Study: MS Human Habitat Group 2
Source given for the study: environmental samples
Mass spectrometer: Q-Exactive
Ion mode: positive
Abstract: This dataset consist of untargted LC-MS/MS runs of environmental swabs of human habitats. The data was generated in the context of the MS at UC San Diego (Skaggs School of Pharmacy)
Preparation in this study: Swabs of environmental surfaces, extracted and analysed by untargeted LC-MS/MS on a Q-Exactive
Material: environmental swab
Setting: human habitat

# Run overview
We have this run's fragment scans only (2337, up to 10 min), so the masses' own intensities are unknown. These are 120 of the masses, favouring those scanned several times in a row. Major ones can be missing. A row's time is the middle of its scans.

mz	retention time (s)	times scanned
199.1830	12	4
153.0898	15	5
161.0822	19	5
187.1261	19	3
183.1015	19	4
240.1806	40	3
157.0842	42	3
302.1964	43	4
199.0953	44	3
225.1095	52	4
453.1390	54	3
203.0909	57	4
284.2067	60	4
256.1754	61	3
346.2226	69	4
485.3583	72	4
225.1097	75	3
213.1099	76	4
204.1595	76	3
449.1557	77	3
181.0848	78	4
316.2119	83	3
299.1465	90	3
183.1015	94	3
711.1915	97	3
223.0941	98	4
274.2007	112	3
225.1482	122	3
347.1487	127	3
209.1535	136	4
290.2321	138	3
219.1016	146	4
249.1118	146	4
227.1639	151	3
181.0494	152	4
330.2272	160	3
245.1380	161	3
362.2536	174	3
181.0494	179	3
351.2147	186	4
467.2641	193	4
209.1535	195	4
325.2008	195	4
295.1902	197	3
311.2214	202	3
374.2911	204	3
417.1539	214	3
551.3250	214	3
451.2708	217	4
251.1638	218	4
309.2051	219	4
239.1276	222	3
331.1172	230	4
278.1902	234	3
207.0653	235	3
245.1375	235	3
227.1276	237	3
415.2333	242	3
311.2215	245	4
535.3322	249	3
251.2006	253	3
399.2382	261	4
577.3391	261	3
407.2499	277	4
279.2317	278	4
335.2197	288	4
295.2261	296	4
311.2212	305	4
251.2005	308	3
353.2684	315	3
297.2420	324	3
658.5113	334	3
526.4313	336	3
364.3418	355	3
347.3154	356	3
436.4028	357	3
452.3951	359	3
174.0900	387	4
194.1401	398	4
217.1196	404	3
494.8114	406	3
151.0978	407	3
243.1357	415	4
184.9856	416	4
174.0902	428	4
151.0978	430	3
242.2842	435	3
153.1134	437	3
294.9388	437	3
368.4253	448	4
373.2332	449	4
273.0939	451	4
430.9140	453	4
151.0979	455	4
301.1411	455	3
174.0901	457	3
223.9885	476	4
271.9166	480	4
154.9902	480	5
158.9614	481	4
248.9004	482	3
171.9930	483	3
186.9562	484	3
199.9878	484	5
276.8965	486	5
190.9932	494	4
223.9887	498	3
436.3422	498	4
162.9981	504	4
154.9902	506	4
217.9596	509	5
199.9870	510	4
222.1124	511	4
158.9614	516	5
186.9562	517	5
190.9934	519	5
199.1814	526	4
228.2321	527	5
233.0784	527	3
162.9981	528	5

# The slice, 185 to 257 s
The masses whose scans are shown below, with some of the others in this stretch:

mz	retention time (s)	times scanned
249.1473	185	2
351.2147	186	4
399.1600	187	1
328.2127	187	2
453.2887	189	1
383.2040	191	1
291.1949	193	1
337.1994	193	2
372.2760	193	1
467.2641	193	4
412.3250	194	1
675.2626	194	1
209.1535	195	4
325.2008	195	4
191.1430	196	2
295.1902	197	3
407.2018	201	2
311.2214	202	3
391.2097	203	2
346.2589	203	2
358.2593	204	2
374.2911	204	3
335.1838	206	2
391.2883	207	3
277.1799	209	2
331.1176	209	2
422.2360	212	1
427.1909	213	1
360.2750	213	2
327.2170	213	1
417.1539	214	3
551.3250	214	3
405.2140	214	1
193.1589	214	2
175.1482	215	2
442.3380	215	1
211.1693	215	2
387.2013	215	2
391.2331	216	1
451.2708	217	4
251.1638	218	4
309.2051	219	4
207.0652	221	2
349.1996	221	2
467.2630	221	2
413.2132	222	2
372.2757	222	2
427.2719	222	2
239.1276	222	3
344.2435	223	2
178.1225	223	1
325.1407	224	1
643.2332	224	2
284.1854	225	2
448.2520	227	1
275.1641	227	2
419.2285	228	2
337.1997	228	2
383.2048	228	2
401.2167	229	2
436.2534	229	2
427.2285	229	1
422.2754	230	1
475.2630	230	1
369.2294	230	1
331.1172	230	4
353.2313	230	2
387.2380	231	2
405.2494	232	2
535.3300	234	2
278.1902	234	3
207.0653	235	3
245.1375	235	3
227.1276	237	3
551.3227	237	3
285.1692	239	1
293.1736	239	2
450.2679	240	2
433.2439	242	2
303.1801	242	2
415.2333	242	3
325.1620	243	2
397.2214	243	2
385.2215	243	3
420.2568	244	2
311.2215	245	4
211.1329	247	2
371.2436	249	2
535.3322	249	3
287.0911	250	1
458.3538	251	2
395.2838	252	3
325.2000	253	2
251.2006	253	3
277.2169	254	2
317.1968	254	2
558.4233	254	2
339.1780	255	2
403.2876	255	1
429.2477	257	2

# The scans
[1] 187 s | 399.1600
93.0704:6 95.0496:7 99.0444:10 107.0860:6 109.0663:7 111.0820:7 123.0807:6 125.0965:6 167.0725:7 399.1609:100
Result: Best ion formula, uncertain: C17H28NaO9+. This ion alone may not settle the call.

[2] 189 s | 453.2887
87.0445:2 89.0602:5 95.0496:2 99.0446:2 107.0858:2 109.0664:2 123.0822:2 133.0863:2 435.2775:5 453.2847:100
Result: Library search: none. Formula: undetermined. Fragments with one fitting formula: 133.0863 C6H13O3+, 107.0858 C8H11+, 99.0446 C5H7O2+, 95.0496 C6H7O+, 89.0602 C4H9O2+, 87.0445 C4H7O2+. Often a marker: 133.0863 (polyethylene glycol unit), 89.0602 (polyethylene glycol unit); isomers are possible.

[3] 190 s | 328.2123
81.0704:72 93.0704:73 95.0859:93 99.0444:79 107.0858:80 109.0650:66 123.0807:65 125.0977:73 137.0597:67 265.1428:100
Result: Best ion formula, uncertain: C17H30NO5+. The call may need more than this one scan. Estimated probability 0.66.
Assigned peaks: 81.0704 C6H9+; 93.0704 C7H9+; 95.0859 C7H11+; 99.0444 C5H7O2+; 107.0858 C8H11+; 109.0650 C7H9O+; 137.0597 C8H9O2+ (C9H21NO3 lost); 265.1428 C15H21O4+

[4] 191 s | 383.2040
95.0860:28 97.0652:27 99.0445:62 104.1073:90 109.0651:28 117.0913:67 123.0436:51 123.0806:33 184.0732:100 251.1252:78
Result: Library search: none. Formula: undetermined. Fragments with one fitting formula: 117.0913 C6H13O2+, 109.0651 C7H9O+, 104.1073 C5H14NO+, 99.0445 C5H7O2+, 97.0652 C6H9O+, 95.0860 C7H11+. Often a marker: 104.1073 (choline); isomers are possible.

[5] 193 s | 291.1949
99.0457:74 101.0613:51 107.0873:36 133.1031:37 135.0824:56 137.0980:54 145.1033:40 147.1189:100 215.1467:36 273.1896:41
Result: Best ion formula, uncertain: C18H27O3+. This ion alone may not settle the call. Some main peaks are unassigned, so the spectrum may be mixed.

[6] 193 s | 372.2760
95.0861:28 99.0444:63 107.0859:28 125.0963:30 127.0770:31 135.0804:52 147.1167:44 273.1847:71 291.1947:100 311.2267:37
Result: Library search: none. Ranked ion formulas (unconfirmed): C20H38NO5+, score 0.21. Fragments with one fitting formula: 147.1167 C11H15+, 107.0859 C8H11+, 99.0444 C5H7O2+, 95.0861 C7H11+.

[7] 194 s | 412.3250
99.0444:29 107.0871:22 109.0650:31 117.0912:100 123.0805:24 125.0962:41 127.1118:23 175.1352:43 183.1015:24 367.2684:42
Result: Best ion formula, uncertain: C20H46NO7+. Estimated probability 0.56.
Assigned peaks: 99.0444 C5H7O2+; 109.0650 C7H9O+; 117.0912 C6H13O2+; 127.1118 C8H15O+; 175.1352 C12H17N+•; 183.1015 C10H15O3+; 367.2684 C18H39O7+ (C2H7N lost)

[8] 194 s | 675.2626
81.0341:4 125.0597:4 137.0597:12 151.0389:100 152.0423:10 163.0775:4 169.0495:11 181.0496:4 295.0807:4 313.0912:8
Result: [M+H]+ of C34H42O14; a weak lead is COc1cc(CC(CO)C(CO)Cc2ccc(OC3OC(COC(=O)c4ccc(O)c(OC)c4)C(O)C(O)C3O)c(OC)c2)ccc1O or something close to it. Estimated probability 0.52. Class: Lignan glycosides.
Assigned peaks: 137.0597 C8H9O2+; 151.0389 C8H7O3+; 169.0495 C8H9O4+; 313.0912 C14H17O8+
Structure candidates for C34H42O14 [M+H]+, most likely first: COc1cc(CC(CO)C(CO)Cc2ccc(OC3OC(COC(=O)c4ccc(O)c(OC)c4)C(O)C(O)C3O)c(OC)c2)ccc1O (0.41); not listed (0.59)

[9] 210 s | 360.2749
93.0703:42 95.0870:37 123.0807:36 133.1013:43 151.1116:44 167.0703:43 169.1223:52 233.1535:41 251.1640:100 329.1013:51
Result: Best ion formula, uncertain: C19H38NO5+. The call may need more than this one scan. Estimated probability 0.51.
Assigned peaks: 93.0703 C7H9+; 133.1013 C10H13+; 151.1116 C10H15O+; 167.0703 C9H11O3+; 169.1223 C10H17O2+ (C9H21NO3 lost)

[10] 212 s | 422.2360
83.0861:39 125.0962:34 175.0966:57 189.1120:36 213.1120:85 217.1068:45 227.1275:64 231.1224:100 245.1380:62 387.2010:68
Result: Best ion formula, uncertain: C19H36NO9+.
Assigned peaks: 83.0861 C6H11+; 175.0966 C8H15O4+; 189.1120 C9H17O4+; 213.1120 C11H17O4+; 217.1068 C10H17O5+; 227.1275 C12H19O4+ (C7H17NO5 lost); 231.1224 C11H19O5+ (C8H17NO4 lost); 245.1380 C12H21O5+ (C7H15NO4 lost); 387.2010 C19H31O8+ (H2O + NH3 lost)

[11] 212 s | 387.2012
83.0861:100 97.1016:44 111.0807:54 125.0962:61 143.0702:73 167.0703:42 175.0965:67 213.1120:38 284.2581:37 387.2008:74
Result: C19H31O8+; most likely C19H30O8 as [M+H]+. No structure assigned. Estimated probability 0.76.
Assigned peaks: 83.0861 C6H11+; 97.1016 C7H13+; 111.0807 C7H11O+; 143.0702 C7H11O3+; 167.0703 C9H11O3+; 175.0965 C8H15O4+; 213.1120 C11H17O4+ (C8H14O4 lost); 387.2008 C19H31O8+ (precursor)

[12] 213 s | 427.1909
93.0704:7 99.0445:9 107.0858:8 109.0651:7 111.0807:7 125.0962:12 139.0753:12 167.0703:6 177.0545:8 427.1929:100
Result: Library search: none. Formula: undetermined. Fragments with one fitting formula: 111.0807 C7H11O+, 109.0651 C7H9O+, 107.0858 C8H11+, 99.0445 C5H7O2+, 93.0704 C7H9+.

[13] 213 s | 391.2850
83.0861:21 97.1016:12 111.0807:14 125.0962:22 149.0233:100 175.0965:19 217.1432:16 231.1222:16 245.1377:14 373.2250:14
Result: Best ion formula, uncertain: C24H39O4+. Estimated probability 0.86. Class: Benzene and substituted derivatives.
Assigned peaks: 83.0861 C6H11+; 97.1016 C7H13+; 111.0807 C7H11O+; 149.0233 C8H5O3+; 175.0965 C8H15O4+; 217.1432 C11H21O4+ (C13H18 lost)

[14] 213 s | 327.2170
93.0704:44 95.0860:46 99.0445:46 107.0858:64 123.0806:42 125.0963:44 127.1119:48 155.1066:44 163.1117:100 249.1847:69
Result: C18H31O5+; most likely C18H30O5 as [M+H]+. No structure assigned. Estimated probability 0.83.
Assigned peaks: 93.0704 C7H9+; 95.0860 C7H11+; 99.0445 C5H7O2+; 107.0858 C8H11+; 127.1119 C8H15O+; 155.1066 C9H15O2+ (C9H16O3 lost); 163.1117 C11H15O+ (C7H16O4 lost); 249.1847 C16H25O2+ (C2H6O3 lost)

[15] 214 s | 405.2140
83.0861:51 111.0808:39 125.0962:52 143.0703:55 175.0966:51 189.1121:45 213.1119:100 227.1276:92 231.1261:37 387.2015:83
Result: Best ion formula, uncertain: C19H33O9+.
Assigned peaks: 83.0861 C6H11+; 111.0808 C7H11O+; 143.0703 C7H11O3+; 175.0966 C8H15O4+; 189.1121 C9H17O4+; 213.1119 C11H17O4+ (C8H16O5 lost); 227.1276 C12H19O4+ (C7H14O5 lost); 387.2015 C19H31O8+ (H2O lost)

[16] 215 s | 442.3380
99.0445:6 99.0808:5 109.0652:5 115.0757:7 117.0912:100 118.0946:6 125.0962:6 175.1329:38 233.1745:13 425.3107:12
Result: [M+NH4]+ of C21H44O8; probably PPG (7), CC(O)COC(C)COC(C)COC(C)COC(C)COC(C)COC(C)CO or a near isomer. Estimated probability 0.81. Class: Organooxygen compounds.
Assigned peaks: 99.0445 C5H7O2+; 99.0808 C6H11O+; 109.0652 C7H9O+; 115.0757 C6H11O2+; 117.0912 C6H13O2+; 175.1329 C9H19O3+; 233.1745 C12H25O4+; 425.3107 C21H45O8+ (NH3 lost)
Structure candidates for C21H44O8 [M+NH4]+, most likely first: PPG (7), CC(O)COC(C)COC(C)COC(C)COC(C)COC(C)COC(C)CO (0.44); OCCCOCCCOCCCOCCCOCCCOCCCOCCCO (0.10); CC(O)COCC(C)OCC(C)OCC(C)OCC(C)OCC(C)OCC(C)O (0.07); not listed (0.39)

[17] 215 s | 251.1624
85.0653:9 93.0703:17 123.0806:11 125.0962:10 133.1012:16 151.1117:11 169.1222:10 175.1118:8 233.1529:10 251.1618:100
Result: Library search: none. Formula: undetermined. Losses from the precursor: H2O to 233.1529. Fragments with one fitting formula: 133.1012 C10H13+, 85.0653 C5H9O+.

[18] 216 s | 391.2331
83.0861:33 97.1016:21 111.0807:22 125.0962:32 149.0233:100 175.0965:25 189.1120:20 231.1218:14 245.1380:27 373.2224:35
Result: Best ion formula, uncertain: C19H35O8+.
Assigned peaks: 83.0861 C6H11+; 97.1016 C7H13+; 111.0807 C7H11O+; 149.0233 C8H5O3+; 175.0965 C8H15O4+; 189.1120 C9H17O4+; 245.1380 C12H21O5+ (C7H14O3 lost); 373.2224 C19H33O7+ (H2O lost)

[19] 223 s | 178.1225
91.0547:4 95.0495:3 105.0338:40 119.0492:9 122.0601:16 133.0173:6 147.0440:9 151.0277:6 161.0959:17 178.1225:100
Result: C11H16NO+; most likely C11H15NO as [M+H]+. No structure assigned. Estimated probability 0.84.
Assigned peaks: 91.0547 C7H7+ (C4H9NO lost); 95.0495 C6H7O+ (C5H9N lost); 105.0338 C7H5O+ (C4H11N lost); 119.0492 C8H7O+ (C3H9N lost); 122.0601 C7H8NO+ (C4H8 lost); 161.0959 C11H13O+ (NH3 lost); 178.1225 C11H16NO+ (precursor)

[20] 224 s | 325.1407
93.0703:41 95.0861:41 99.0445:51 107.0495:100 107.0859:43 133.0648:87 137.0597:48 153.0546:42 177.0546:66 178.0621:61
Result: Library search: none. Ranked ion formulas (unconfirmed): C13H26O7P+, score 0.59; C18H22NaO4+, score 0.17. Top candidate: [M+H]+ of C13H25O7P. Under C13H26O7P+: assigned product ions: 177.0546 C10H9O3+, 153.0546 C8H9O3+, 137.0597 C8H9O2+, 133.0648 C9H9O+, 107.0859 C8H11+, 107.0495 C7H7O+, 99.0445 C5H7O2+, 95.0861 C7H11+, 93.0703 C7H9+.

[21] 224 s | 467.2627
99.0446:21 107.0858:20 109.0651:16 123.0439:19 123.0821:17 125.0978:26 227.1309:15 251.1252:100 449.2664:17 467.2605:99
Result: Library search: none. Formula: undetermined. Fragments with one fitting formula: 109.0651 C7H9O+, 107.0858 C8H11+, 99.0446 C5H7O2+.

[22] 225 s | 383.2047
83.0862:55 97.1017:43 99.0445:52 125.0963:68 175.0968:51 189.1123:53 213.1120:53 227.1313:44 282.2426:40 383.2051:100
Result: Best ion formula, uncertain: C20H31O7+. This ion alone may not settle the call. Estimated probability 0.67.
Assigned peaks: 83.0862 C6H11+; 97.1017 C7H13+; 99.0445 C5H7O2+; 175.0968 C8H15O4+; 189.1123 C9H17O4+ (C11H14O3 lost); 213.1120 C11H17O4+ (C9H14O3 lost); 383.2051 C20H31O7+ (precursor)

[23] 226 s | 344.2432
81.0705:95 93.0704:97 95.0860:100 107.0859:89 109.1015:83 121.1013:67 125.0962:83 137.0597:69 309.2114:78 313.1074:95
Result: Ion formula C18H34NO5+; adduct and structure open. This scan alone may not settle the call. Estimated probability 0.94.
Assigned peaks: 81.0705 C6H9+; 93.0704 C7H9+; 95.0860 C7H11+; 107.0859 C8H11+; 109.1015 C8H13+; 121.1013 C9H13+; 137.0597 C8H9O2+

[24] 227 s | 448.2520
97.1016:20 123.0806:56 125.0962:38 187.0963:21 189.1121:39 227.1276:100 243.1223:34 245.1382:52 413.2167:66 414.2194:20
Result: Best ion formula, uncertain: C21H38NO9+.
Assigned peaks: 97.1016 C7H13+; 187.0963 C9H15O4+; 189.1121 C9H17O4+; 227.1276 C12H19O4+; 243.1223 C12H19O5+; 245.1382 C12H21O5+; 413.2167 C21H33O8+ (H2O + NH3 lost)

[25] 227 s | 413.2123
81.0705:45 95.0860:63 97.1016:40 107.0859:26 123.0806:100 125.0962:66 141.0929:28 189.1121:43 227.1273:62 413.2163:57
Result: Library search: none. Formula: undetermined. Fragments with one fitting formula: 107.0859 C8H11+, 97.1016 C7H13+, 95.0860 C7H11+, 81.0705 C6H9+.

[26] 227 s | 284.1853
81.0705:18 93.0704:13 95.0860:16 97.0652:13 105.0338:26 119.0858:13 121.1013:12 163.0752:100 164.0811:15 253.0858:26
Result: Best ion formula, uncertain: C15H26NO4+. Some main peaks are unassigned, so the spectrum may be mixed.

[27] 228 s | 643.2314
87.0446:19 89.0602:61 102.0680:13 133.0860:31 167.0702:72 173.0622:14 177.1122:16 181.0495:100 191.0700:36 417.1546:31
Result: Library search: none. Formula: undetermined. Fragments with one fitting formula: 89.0602 C4H9O2+, 87.0446 C4H7O2+. Often a marker: 89.0602 (polyethylene glycol unit); isomers are possible.

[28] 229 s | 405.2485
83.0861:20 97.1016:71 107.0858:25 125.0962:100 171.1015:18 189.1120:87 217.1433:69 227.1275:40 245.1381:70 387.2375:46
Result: Best ion formula, uncertain: C20H37O8+.
Assigned peaks: 83.0861 C6H11+; 97.1016 C7H13+; 107.0858 C8H11+; 171.1015 C9H15O3+; 189.1120 C9H17O4+; 217.1433 C11H21O4+ (C9H16O4 lost); 227.1275 C12H19O4+ (C8H18O4 lost); 245.1381 C12H21O5+ (C8H16O3 lost); 387.2375 C20H35O7+ (H2O lost)

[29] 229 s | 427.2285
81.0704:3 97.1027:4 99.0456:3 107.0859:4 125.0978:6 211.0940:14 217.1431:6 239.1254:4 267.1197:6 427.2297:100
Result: Best ion formula, uncertain: C20H36NaO8+.
Assigned peaks: 81.0704 C6H9+; 107.0859 C8H11+; 211.0940 C9H16NaO4+; 217.1431 C11H21O4+; 239.1254 C11H20NaO4+ (C9H16O4 lost); 267.1197 C12H20NaO5+ (C8H16O3 lost); 427.2297 C20H36NaO8+ (precursor)

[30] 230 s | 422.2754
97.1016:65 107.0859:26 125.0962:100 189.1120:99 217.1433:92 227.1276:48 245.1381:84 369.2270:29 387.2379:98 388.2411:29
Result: Best ion formula, uncertain: C20H40NO8+.
Assigned peaks: 97.1016 C7H13+; 107.0859 C8H11+; 189.1120 C9H17O4+; 217.1433 C11H21O4+; 227.1276 C12H19O4+; 245.1381 C12H21O5+ (C8H19NO3 lost); 369.2270 C20H33O6+ (2 H2O + NH3 lost); 387.2379 C20H35O7+ (H2O + NH3 lost)

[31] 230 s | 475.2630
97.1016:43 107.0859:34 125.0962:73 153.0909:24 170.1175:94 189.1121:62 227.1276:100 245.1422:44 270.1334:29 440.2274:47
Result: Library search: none. Ranked ion formulas (unconfirmed): C22H39N2O9+, score 0.20; C26H39N2O4S+, score 0.15. Losses from the precursor: H2O + NH3 to 440.2274. Fragments with one fitting formula: 107.0859 C8H11+, 97.1016 C7H13+.

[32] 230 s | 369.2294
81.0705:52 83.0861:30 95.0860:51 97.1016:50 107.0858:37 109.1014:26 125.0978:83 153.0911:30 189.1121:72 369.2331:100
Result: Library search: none. Formula: undetermined. Fragments with one fitting formula: 109.1014 C8H13+, 107.0858 C8H11+, 97.1016 C7H13+, 95.0860 C7H11+, 83.0861 C6H11+, 81.0705 C6H9+.

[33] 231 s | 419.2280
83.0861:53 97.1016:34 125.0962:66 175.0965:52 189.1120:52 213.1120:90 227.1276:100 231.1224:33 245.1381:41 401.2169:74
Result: Best ion formula, uncertain: C20H35O9+.
Assigned peaks: 83.0861 C6H11+; 97.1016 C7H13+; 175.0965 C8H15O4+; 189.1120 C9H17O4+; 213.1120 C11H17O4+; 227.1276 C12H19O4+ (C8H16O5 lost); 231.1224 C11H19O5+ (C9H16O4 lost); 245.1381 C12H21O5+ (C8H14O4 lost); 401.2169 C20H33O8+ (H2O lost)

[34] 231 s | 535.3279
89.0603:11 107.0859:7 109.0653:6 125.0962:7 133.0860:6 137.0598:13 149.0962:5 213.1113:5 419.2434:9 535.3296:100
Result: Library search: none. Formula: undetermined. Fragments with one fitting formula: 109.0653 C7H9O+, 107.0859 C8H11+, 89.0603 C4H9O2+. Often a marker: 89.0603 (polyethylene glycol unit); isomers are possible.

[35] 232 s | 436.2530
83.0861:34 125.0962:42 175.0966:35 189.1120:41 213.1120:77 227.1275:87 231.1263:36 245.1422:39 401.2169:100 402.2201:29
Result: Best ion formula, uncertain: C20H38NO9+. Estimated probability 0.85.
Assigned peaks: 83.0861 C6H11+; 175.0966 C8H15O4+; 189.1120 C9H17O4+; 213.1120 C11H17O4+; 227.1275 C12H19O4+; 231.1263 C14H17NO2+•; 401.2169 C20H33O8+ (H2O + NH3 lost)

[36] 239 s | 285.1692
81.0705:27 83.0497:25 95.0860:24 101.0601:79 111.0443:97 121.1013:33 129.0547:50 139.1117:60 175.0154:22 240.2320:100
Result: Ion formula C15H25O5+; adduct and structure open. Estimated probability 0.99.
Assigned peaks: 81.0705 C6H9+; 83.0497 C5H7O+; 95.0860 C7H11+ (C8H14O5 lost); 101.0601 C5H9O2+ (C10H16O3 lost); 111.0443 C6H7O2+ (C9H18O3 lost); 121.1013 C9H13+ (C6H12O5 lost); 129.0547 C6H9O3+ (C9H16O2 lost); 139.1117 C9H15O+ (C6H10O4 lost)

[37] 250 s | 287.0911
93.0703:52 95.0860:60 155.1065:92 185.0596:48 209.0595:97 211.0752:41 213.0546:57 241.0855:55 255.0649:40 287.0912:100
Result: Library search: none. Formula: undetermined. Losses from the precursor: CH4O to 255.0649, CH2O2 to 241.0855. Fragments with one fitting formula: 95.0860 C7H11+, 93.0703 C7H9+.

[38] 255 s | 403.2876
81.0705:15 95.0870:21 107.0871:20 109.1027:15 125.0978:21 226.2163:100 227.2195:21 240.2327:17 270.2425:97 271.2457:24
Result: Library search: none. Formula: undetermined. Fragments with one fitting formula: 81.0705 C6H9+.

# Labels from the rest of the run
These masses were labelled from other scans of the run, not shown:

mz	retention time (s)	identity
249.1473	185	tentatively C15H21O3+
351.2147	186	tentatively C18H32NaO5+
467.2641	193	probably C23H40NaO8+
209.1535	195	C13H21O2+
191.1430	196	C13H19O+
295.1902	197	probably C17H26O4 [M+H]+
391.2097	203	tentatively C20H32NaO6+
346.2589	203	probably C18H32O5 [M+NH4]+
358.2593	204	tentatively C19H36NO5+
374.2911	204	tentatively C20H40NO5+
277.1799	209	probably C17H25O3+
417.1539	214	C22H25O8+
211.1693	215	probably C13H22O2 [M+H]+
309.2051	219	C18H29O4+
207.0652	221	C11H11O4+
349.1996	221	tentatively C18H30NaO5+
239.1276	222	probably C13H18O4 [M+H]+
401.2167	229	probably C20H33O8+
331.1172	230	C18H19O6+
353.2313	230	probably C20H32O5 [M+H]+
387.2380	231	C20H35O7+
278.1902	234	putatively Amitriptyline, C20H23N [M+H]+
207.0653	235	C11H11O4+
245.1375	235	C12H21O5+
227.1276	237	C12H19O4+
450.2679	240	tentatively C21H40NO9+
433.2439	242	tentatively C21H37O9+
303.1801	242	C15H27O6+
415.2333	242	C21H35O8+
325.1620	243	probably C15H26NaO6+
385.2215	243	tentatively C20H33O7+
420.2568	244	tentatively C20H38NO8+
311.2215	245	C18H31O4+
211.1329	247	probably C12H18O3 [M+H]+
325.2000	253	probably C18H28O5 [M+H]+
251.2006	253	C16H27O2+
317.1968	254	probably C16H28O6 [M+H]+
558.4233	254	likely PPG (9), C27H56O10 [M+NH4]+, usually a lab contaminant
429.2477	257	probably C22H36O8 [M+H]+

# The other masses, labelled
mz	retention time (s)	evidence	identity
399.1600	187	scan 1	tentatively C17H28NaO9+
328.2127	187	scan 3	tentatively C17H30NO5+
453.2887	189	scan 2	unlabelled
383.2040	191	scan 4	unlabelled
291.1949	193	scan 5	tentatively C18H27O3+ (the spectrum may be mixed)
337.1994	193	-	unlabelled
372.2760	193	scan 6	unlabelled
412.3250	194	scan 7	tentatively C20H46NO7+
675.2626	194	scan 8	tentatively COc1cc(CC(CO)C(CO)Cc2ccc(OC3OC(COC(=O)c4ccc(O)c(OC)c4)C(O)C(O)C3O)c(OC)c2)ccc1O or an isomer, C34H42O14 [M+H]+
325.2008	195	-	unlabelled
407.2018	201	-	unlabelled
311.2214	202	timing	probably [M+H-H2O]+ of the molecule that gives 346.2589 (C18H32O5)
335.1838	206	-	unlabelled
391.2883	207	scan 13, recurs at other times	tentatively C24H39O4+ (perhaps background, or a peak's tail)
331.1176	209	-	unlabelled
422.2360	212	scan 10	tentatively C19H36NO9+
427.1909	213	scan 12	unlabelled
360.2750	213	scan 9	tentatively C19H38NO5+
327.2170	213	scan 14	probably C18H30O5 [M+H]+
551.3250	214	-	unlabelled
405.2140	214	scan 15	tentatively C19H33O9+
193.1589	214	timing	probably [M+H-H2O]+ of the molecule that gives 211.1693 (C13H22O2)
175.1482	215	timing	probably [M+H-2H2O]+ of the molecule that gives 211.1693 (C13H22O2)
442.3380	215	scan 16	likely PPG (7) or an isomer, C21H44O8 [M+NH4]+, usually a lab contaminant
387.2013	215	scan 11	probably C19H30O8 [M+H]+
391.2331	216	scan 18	tentatively C19H35O8+
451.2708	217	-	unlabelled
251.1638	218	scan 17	unlabelled
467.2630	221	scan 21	unlabelled
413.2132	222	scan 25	unlabelled
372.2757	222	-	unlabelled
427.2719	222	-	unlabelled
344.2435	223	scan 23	probably C18H34NO5+
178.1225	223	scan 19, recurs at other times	probably C11H15NO [M+H]+ (perhaps background, or a peak's tail)
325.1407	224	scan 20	unlabelled
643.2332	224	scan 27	unlabelled
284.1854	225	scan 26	tentatively C15H26NO4+ (the spectrum may be mixed)
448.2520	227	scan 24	tentatively C21H38NO9+
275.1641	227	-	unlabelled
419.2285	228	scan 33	tentatively C20H35O9+
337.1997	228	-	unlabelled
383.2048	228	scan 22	tentatively C20H31O7+
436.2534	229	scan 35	tentatively C20H38NO9+
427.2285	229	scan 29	tentatively C20H36NaO8+
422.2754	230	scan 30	tentatively C20H40NO8+
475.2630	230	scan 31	unlabelled
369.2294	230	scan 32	unlabelled
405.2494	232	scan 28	tentatively C20H37O8+
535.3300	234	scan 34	unlabelled
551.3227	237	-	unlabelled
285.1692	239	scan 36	C15H25O5+
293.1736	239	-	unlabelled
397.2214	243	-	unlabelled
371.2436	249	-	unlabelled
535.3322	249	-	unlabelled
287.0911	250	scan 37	unlabelled
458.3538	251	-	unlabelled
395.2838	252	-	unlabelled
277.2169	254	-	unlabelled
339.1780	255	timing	probably [M+Na]+ of the molecule that gives 317.1968 (C16H28O6)
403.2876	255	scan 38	unlabelled

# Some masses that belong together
- At 203 s, 2 masses probably come from one molecule, C18H32O5: 346.2589 [M+NH4]+ and 311.2214 [M+H-H2O]+.
- At 215 s, 3 masses probably come from one molecule, C13H22O2: 211.1693 [M+H]+, 193.1589 [M+H-H2O]+ and 175.1482 [M+H-2H2O]+.
- At 254 s, 2 masses probably come from one molecule, C16H28O6: 317.1968 [M+H]+ and 339.1780 [M+Na]+.